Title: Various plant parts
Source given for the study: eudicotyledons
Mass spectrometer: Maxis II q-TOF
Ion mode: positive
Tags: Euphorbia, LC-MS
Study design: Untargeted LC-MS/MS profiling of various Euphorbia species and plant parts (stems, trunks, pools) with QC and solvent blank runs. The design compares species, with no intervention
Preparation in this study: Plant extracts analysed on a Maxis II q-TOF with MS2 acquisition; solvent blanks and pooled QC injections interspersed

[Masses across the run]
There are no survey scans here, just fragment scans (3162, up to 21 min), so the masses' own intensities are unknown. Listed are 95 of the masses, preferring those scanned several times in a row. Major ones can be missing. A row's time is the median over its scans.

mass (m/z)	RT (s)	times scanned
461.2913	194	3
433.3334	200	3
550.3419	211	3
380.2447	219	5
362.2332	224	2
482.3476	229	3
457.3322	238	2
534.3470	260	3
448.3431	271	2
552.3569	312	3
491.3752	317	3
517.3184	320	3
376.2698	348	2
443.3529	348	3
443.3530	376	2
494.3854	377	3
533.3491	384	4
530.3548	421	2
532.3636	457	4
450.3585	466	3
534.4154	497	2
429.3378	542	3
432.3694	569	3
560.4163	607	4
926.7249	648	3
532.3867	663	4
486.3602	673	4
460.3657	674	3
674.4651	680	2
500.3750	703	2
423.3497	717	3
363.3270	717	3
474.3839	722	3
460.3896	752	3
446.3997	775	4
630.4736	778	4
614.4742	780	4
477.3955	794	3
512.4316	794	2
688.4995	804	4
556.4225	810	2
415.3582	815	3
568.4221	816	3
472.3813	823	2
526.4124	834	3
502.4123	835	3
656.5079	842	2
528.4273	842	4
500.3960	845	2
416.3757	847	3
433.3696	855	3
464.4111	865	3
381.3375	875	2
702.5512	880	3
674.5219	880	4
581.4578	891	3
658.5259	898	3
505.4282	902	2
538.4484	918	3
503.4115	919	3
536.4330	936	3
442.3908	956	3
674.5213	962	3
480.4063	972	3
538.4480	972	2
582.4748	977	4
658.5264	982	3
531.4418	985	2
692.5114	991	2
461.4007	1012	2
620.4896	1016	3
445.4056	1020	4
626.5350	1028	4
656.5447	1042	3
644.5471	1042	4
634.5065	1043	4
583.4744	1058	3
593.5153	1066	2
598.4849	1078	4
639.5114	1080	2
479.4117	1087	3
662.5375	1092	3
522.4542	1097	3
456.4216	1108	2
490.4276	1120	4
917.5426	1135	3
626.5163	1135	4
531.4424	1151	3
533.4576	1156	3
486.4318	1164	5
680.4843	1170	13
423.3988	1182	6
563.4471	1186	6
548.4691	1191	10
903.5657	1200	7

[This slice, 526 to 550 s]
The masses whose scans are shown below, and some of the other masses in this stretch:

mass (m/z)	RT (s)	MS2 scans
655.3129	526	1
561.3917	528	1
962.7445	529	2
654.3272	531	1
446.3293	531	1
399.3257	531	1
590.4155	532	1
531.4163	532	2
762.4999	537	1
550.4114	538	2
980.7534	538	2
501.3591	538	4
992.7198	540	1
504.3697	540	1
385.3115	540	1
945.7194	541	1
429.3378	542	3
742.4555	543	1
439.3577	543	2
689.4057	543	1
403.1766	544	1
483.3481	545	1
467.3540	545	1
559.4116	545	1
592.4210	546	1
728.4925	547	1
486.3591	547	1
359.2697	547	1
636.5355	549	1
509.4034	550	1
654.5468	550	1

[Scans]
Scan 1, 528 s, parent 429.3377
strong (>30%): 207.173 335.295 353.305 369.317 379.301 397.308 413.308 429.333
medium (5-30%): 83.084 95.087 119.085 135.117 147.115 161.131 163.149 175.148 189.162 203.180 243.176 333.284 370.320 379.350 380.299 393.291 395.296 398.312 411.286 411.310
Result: Ion formula C28H45O3+; adduct and structure open. Confidence 0.94.
Assigned peaks: 119.085: C9H11+ | 203.180: C15H23+ | 243.176: C17H23O+ | 335.295: C22H39O2+ (C6H6O lost) | 353.305: C22H41O3+ (C6H4 lost) | 369.317: C26H41O+ (C2H4O2 lost) | 379.301: C27H39O+ | 395.296: C27H39O2+ | 413.308: C27H41O3+ (CH4 lost) | 429.333: precursor

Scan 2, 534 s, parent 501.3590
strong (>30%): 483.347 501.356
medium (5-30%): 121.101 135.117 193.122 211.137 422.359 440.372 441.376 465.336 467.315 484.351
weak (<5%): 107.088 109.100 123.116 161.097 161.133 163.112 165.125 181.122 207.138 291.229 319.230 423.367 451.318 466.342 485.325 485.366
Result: Ion formula probably C31H49O5+. Confidence 0.65.
Assigned peaks: 161.097: C11H13O+ | 163.112: C11H15O+ | 181.122: C11H17O2+ | 193.122: C12H17O2+ | 207.138: C13H19O2+ | 319.230: C20H31O3+ | 423.367: C30H47O+ (CH2O4 lost) | 465.336: C31H45O3+ (2 H2O lost) | 467.315: C30H43O4+ | 483.347: C31H47O4+ (H2O lost) | 485.325: C30H45O5+ (CH4 lost) | 501.356: precursor

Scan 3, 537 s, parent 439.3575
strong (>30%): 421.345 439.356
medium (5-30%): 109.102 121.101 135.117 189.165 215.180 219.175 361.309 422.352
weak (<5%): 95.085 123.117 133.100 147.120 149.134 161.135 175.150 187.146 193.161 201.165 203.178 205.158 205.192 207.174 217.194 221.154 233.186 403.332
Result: Ion formula C30H47O2+; adduct and structure open.

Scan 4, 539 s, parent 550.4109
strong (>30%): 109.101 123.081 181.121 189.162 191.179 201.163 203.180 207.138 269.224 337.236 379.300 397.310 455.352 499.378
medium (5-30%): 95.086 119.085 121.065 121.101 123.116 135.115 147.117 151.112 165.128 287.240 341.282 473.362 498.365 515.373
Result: Ion formula probably C32H56NO6+. Confidence 0.57.
Candidates for C32H52O6 [M+NH4]+, with the chance of each: alisol A 24-acetate, CC(=O)OC(C(O)CC(C)C1=C2CC(O)C3C4(C)CCC(=O)C(C)(C)C4CCC3(C)C2(C)CC1)C(C)(C)O: 13% | none of these: 87%
Assigned peaks: 95.086: C7H11+ | 109.101: C8H13+ | 121.065: C8H9O+ | 123.081: C8H11O+ | 151.112: C10H15O+ | 165.128: C11H17O+ | 191.179: C14H23+ | 203.180: C15H23+ | 207.138: C13H19O2+ | 287.240: C20H31O+ | 337.236: C20H33O4+ | 455.352: C30H47O3+ | 473.362: C30H49O4+ (C2H7NO2 lost) | 515.373: C32H51O5+ (H2O + NH3 lost)

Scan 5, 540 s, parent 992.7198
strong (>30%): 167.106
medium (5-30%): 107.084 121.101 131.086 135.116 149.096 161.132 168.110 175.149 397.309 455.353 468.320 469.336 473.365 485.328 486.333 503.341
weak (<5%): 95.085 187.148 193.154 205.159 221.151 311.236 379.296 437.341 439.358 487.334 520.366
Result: Low-mass fragments fit 131.086 C10H11+.

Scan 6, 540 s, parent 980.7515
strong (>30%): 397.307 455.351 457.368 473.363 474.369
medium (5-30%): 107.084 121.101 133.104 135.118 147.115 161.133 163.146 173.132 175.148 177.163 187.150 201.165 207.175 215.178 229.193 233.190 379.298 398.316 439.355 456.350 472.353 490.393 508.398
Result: Unknown.

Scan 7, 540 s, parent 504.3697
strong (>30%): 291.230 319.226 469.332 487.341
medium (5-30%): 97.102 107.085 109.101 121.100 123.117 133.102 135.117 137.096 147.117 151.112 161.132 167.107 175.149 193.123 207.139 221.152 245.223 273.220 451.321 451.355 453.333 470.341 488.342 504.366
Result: Likely formula C30H46O5 ([M+NH4]+, ion C30H50NO5+). Confidence 0.97.
Assigned peaks: 97.102: C7H13+ | 107.085: C8H11+ | 109.101: C8H13+ | 137.096: C9H13O+ | 151.112: C10H15O+ | 167.107: C10H15O2+ | 193.123: C12H17O2+ | 207.139: C13H19O2+ | 319.226: C20H31O3+ | 451.321: C30H43O3+ (2 H2O + NH3 lost) | 469.332: C30H45O4+ (H2O + NH3 lost) | 470.341: C30H46O4+• | 487.341: C30H47O5+ (NH3 lost) | 504.366: precursor

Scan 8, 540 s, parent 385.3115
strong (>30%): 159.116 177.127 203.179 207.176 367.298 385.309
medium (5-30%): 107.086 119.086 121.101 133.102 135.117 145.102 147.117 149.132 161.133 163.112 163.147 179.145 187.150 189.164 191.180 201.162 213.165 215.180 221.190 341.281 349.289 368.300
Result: Ion formula C26H41O2+; adduct and structure open. Confidence 1.00.
Assigned peaks: 107.086: C8H11+ | 119.086: C9H11+ | 145.102: C11H13+ | 163.112: C11H15O+ | 177.127: C12H17O+ | 179.145: C12H19O+ | 189.164: C14H21+ | 191.180: C14H23+ | 203.179: C15H23+ | 207.176: C14H23O+ | 213.165: C16H21+ | 215.180: C16H23+ | 221.190: C15H25O+ | 349.289: C26H37+ (2 H2O lost) | 385.309: precursor

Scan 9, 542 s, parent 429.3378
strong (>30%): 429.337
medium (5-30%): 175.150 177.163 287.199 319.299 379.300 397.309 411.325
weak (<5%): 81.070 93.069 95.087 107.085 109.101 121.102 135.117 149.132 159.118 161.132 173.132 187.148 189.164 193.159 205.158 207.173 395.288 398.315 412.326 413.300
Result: Likely formula C28H44O3 ([M+H]+, ion C28H45O3+). Confidence 0.84.
Assigned peaks: 81.070: C6H9+ | 95.087: C7H11+ | 109.101: C8H13+ | 173.132: C13H17+ | 187.148: C14H19+ | 189.164: C14H21+ | 193.159: C13H21O+ | 205.158: C14H21O+ | 319.299: C22H39O+ | 379.300: C27H39O+ | 411.325: C28H43O2+ (H2O lost) | 429.337: precursor

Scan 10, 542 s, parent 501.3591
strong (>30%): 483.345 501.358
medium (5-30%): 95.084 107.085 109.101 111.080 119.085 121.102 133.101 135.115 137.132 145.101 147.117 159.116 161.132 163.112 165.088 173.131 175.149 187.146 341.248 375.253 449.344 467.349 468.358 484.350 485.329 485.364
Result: Ion formula C31H49O5+; adduct and structure open.

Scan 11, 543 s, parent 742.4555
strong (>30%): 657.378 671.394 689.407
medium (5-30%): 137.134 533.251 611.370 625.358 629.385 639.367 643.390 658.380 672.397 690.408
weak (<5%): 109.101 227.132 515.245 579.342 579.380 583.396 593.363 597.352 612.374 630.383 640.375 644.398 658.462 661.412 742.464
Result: [M+NH4]+ of C42H60O10; best candidate, uncertain: Alterbrassinoid D, COCC1(O)CCC2C1=CC1(CC3C(=O)C(C(C)C)=C4CC(O)C(C)C5CCC(O)(COC)C5=CC43C)C(=O)OC(=O)C(C(C)C)=C1CC(O)C2C. Confidence 0.51.
Candidates for C42H60O10 [M+NH4]+, with the chance of each: Alterbrassinoid D, COCC1(O)CCC2C1=CC1(CC3C(=O)C(C(C)C)=C4CC(O)C(C)C5CCC(O)(COC)C5=CC43C)C(=O)OC(=O)C(C(C)C)=C1CC(O)C2C: 51% | none of these: 49%
Assigned peaks: 109.101: C8H13+ | 137.134: C10H17+ | 611.370: C32H53NO10+• | 625.358: C40H49O6+ | 629.385: C40H53O6+ | 639.367: C41H51O6+ | 657.378: C41H53O7+ | 661.412: C41H57O7+ | 671.394: C42H55O7+ | 689.407: C42H57O8+ (2 H2O + NH3 lost)

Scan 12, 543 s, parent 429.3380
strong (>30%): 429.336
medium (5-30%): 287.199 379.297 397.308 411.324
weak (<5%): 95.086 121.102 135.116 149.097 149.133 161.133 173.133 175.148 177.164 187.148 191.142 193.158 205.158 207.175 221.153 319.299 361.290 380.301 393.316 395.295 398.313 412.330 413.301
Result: Likely formula C28H44O3 ([M+H]+, ion C28H45O3+).

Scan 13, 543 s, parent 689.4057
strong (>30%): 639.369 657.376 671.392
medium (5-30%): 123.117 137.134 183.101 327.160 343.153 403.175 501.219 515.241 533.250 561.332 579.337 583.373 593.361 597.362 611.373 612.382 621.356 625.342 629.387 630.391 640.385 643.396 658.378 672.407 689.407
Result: Elutes with scan 11, and together they fit one molecule, C42H60O10, as [M+NH4]+ there and [M+H-2H2O]+ here. Without that clue: Mass differences fit C2H4O2 to 629.387. Low-mass fragments fit 137.134 C10H17+.

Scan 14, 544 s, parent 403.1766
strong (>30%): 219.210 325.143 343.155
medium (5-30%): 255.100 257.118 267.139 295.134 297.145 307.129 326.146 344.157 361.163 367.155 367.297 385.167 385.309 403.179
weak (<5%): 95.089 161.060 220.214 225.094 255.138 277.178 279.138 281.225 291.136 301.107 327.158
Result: Likely formula C22H26O7 ([M+H]+, ion C22H27O7+). Confidence 0.79.
Assigned peaks: 257.118: C16H17O3+ | 267.139: C18H19O2+ | 295.134: C19H19O3+ | 301.107: C17H17O5+ | 325.143: C20H21O4+ (C2H6O3 lost) | 327.158: C20H23O4+ (C2H4O3 lost) | 343.155: C20H23O5+ (C2H4O2 lost) | 367.155: C22H23O5+ (2 H2O lost) | 385.167: C22H25O6+ (H2O lost) | 403.179: precursor

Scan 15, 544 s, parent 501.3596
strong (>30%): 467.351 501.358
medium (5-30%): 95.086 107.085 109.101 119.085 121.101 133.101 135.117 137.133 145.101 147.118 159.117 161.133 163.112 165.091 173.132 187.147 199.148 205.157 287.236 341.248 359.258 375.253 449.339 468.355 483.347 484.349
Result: Ion formula C31H49O5+; adduct and structure open. Confidence 1.00.
Assigned peaks: 95.086: C7H11+ | 107.085: C8H11+ | 109.101: C8H13+ | 119.085: C9H11+ | 137.133: C10H17+ | 145.101: C11H13+ | 163.112: C11H15O+ | 165.091: C10H13O2+ | 173.132: C13H17+ | 199.148: C15H19+ | 287.236: C20H31O+ | 341.248: C23H33O2+ | 359.258: C23H35O3+ | 375.253: C23H35O4+ | 483.347: C31H47O4+ (H2O lost) | 501.358: precursor

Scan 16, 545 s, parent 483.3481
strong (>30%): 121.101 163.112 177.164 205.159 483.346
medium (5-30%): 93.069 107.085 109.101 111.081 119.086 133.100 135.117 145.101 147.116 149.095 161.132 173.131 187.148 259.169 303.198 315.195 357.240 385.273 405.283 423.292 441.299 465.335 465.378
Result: Ion formula C31H47O4+; adduct and structure open. Confidence 0.99.
Assigned peaks: 107.085: C8H11+ | 109.101: C8H13+ | 111.081: C7H11O+ | 119.086: C9H11+ | 145.101: C11H13+ | 163.112: C11H15O+ | 177.164: C13H21+ | 187.148: C14H19+ | 205.159: C14H21O+ | 259.169: C17H23O2+ | 303.198: C19H27O3+ | 315.195: C20H27O3+ | 385.273: C25H37O3+ (C6H10O lost) | 405.283: C28H37O2+ | 423.292: C28H39O3+ (C3H8O lost) | 441.299: C28H41O4+ (C3H6 lost) | 483.346: precursor

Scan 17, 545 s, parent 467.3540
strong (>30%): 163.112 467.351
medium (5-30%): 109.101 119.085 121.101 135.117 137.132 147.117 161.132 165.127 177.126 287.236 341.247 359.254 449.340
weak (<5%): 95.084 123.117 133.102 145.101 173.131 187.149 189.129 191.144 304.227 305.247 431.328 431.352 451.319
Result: Ion formula probably C31H47O3+. Confidence 0.81.
Candidates for C31H46O3 [M+H]+, with the chance of each: COC(=O)C1(C)CCC2(C)CCC3(C)C(=CC(=O)C4C5(C)CCC(=C(C)C)C5CCC43C)C2C1: 7% | COC(=O)C1(C)CCC2(C)CCC3(C)C(=CC(=O)C4C5(C)CCC(C(C)C)=C5CCC43C)C2C1: 4% | none of these: 89%
Assigned peaks: 109.101: C8H13+ | 119.085: C9H11+ | 137.132: C10H17+ | 145.101: C11H13+ | 163.112: C11H15O+ | 165.127: C11H17O+ | 187.149: C14H19+ | 189.129: C13H17O+ | 191.144: C13H19O+ | 305.247: C20H33O2+ | 341.247: C23H33O2+ | 449.340: C31H45O2+ (H2O lost) | 467.351: precursor

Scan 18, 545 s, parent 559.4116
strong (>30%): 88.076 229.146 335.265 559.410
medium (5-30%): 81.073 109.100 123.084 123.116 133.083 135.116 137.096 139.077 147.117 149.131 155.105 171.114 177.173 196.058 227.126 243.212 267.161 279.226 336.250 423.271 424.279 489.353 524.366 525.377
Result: Low-mass fragments fit 88.076 C4H10NO+.

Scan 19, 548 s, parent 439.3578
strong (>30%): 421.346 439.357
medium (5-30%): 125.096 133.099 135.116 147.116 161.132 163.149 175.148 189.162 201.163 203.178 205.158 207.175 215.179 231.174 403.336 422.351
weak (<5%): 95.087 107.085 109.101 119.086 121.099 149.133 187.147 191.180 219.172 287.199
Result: Ion formula C30H47O2+; adduct and structure open. Confidence 0.99.
Assigned peaks: 95.087: C7H11+ | 107.085: C8H11+ | 109.101: C8H13+ | 119.086: C9H11+ | 125.096: C8H13O+ | 191.180: C14H23+ | 201.163: C15H21+ | 207.175: C14H23O+ | 215.179: C16H23+ | 231.174: C16H23O+ | 403.336: C30H43+ (2 H2O lost) | 421.346: C30H45O+ (H2O lost) | 439.357: precursor

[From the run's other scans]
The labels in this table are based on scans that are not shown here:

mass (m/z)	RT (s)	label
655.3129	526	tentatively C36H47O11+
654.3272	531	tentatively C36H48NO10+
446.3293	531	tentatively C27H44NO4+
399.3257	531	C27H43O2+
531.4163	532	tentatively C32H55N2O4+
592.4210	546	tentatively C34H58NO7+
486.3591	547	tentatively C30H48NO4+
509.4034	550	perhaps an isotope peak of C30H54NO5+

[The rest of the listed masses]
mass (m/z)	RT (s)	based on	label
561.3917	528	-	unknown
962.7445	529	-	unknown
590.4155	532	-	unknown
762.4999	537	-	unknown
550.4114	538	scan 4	tentatively C32H56NO6+
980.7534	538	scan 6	unknown
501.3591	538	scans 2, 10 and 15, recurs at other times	tentatively C31H49O5+ (perhaps background, or a peak's tail)
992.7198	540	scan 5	unknown
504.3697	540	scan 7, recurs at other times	probably C30H46O5 [M+NH4]+ (perhaps background, or a peak's tail)
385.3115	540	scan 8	C26H41O2+
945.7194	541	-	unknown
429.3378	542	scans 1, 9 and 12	probably C28H44O3 [M+H]+
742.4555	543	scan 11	tentatively Alterbrassinoid D, C42H60O10 [M+NH4]+
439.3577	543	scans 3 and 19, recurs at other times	probably C30H47O2+ (perhaps background, or a peak's tail)
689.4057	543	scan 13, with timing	probably [M+H-2H2O]+ of the molecule that gives 742.4555 (tentatively Alterbrassinoid D)
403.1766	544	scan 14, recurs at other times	probably C22H26O7 [M+H]+ (perhaps background, or a peak's tail)
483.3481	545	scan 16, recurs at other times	C31H47O4+ (perhaps background, or a peak's tail)
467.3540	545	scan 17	tentatively C31H47O3+
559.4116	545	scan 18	unknown
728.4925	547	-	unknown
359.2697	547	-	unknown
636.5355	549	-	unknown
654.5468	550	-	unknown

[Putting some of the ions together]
- At 543 s, 2 masses probably come from one molecule, tentatively Alterbrassinoid D (C42H60O10): 742.4555 [M+NH4]+ and 689.4057 [M+H-2H2O]+.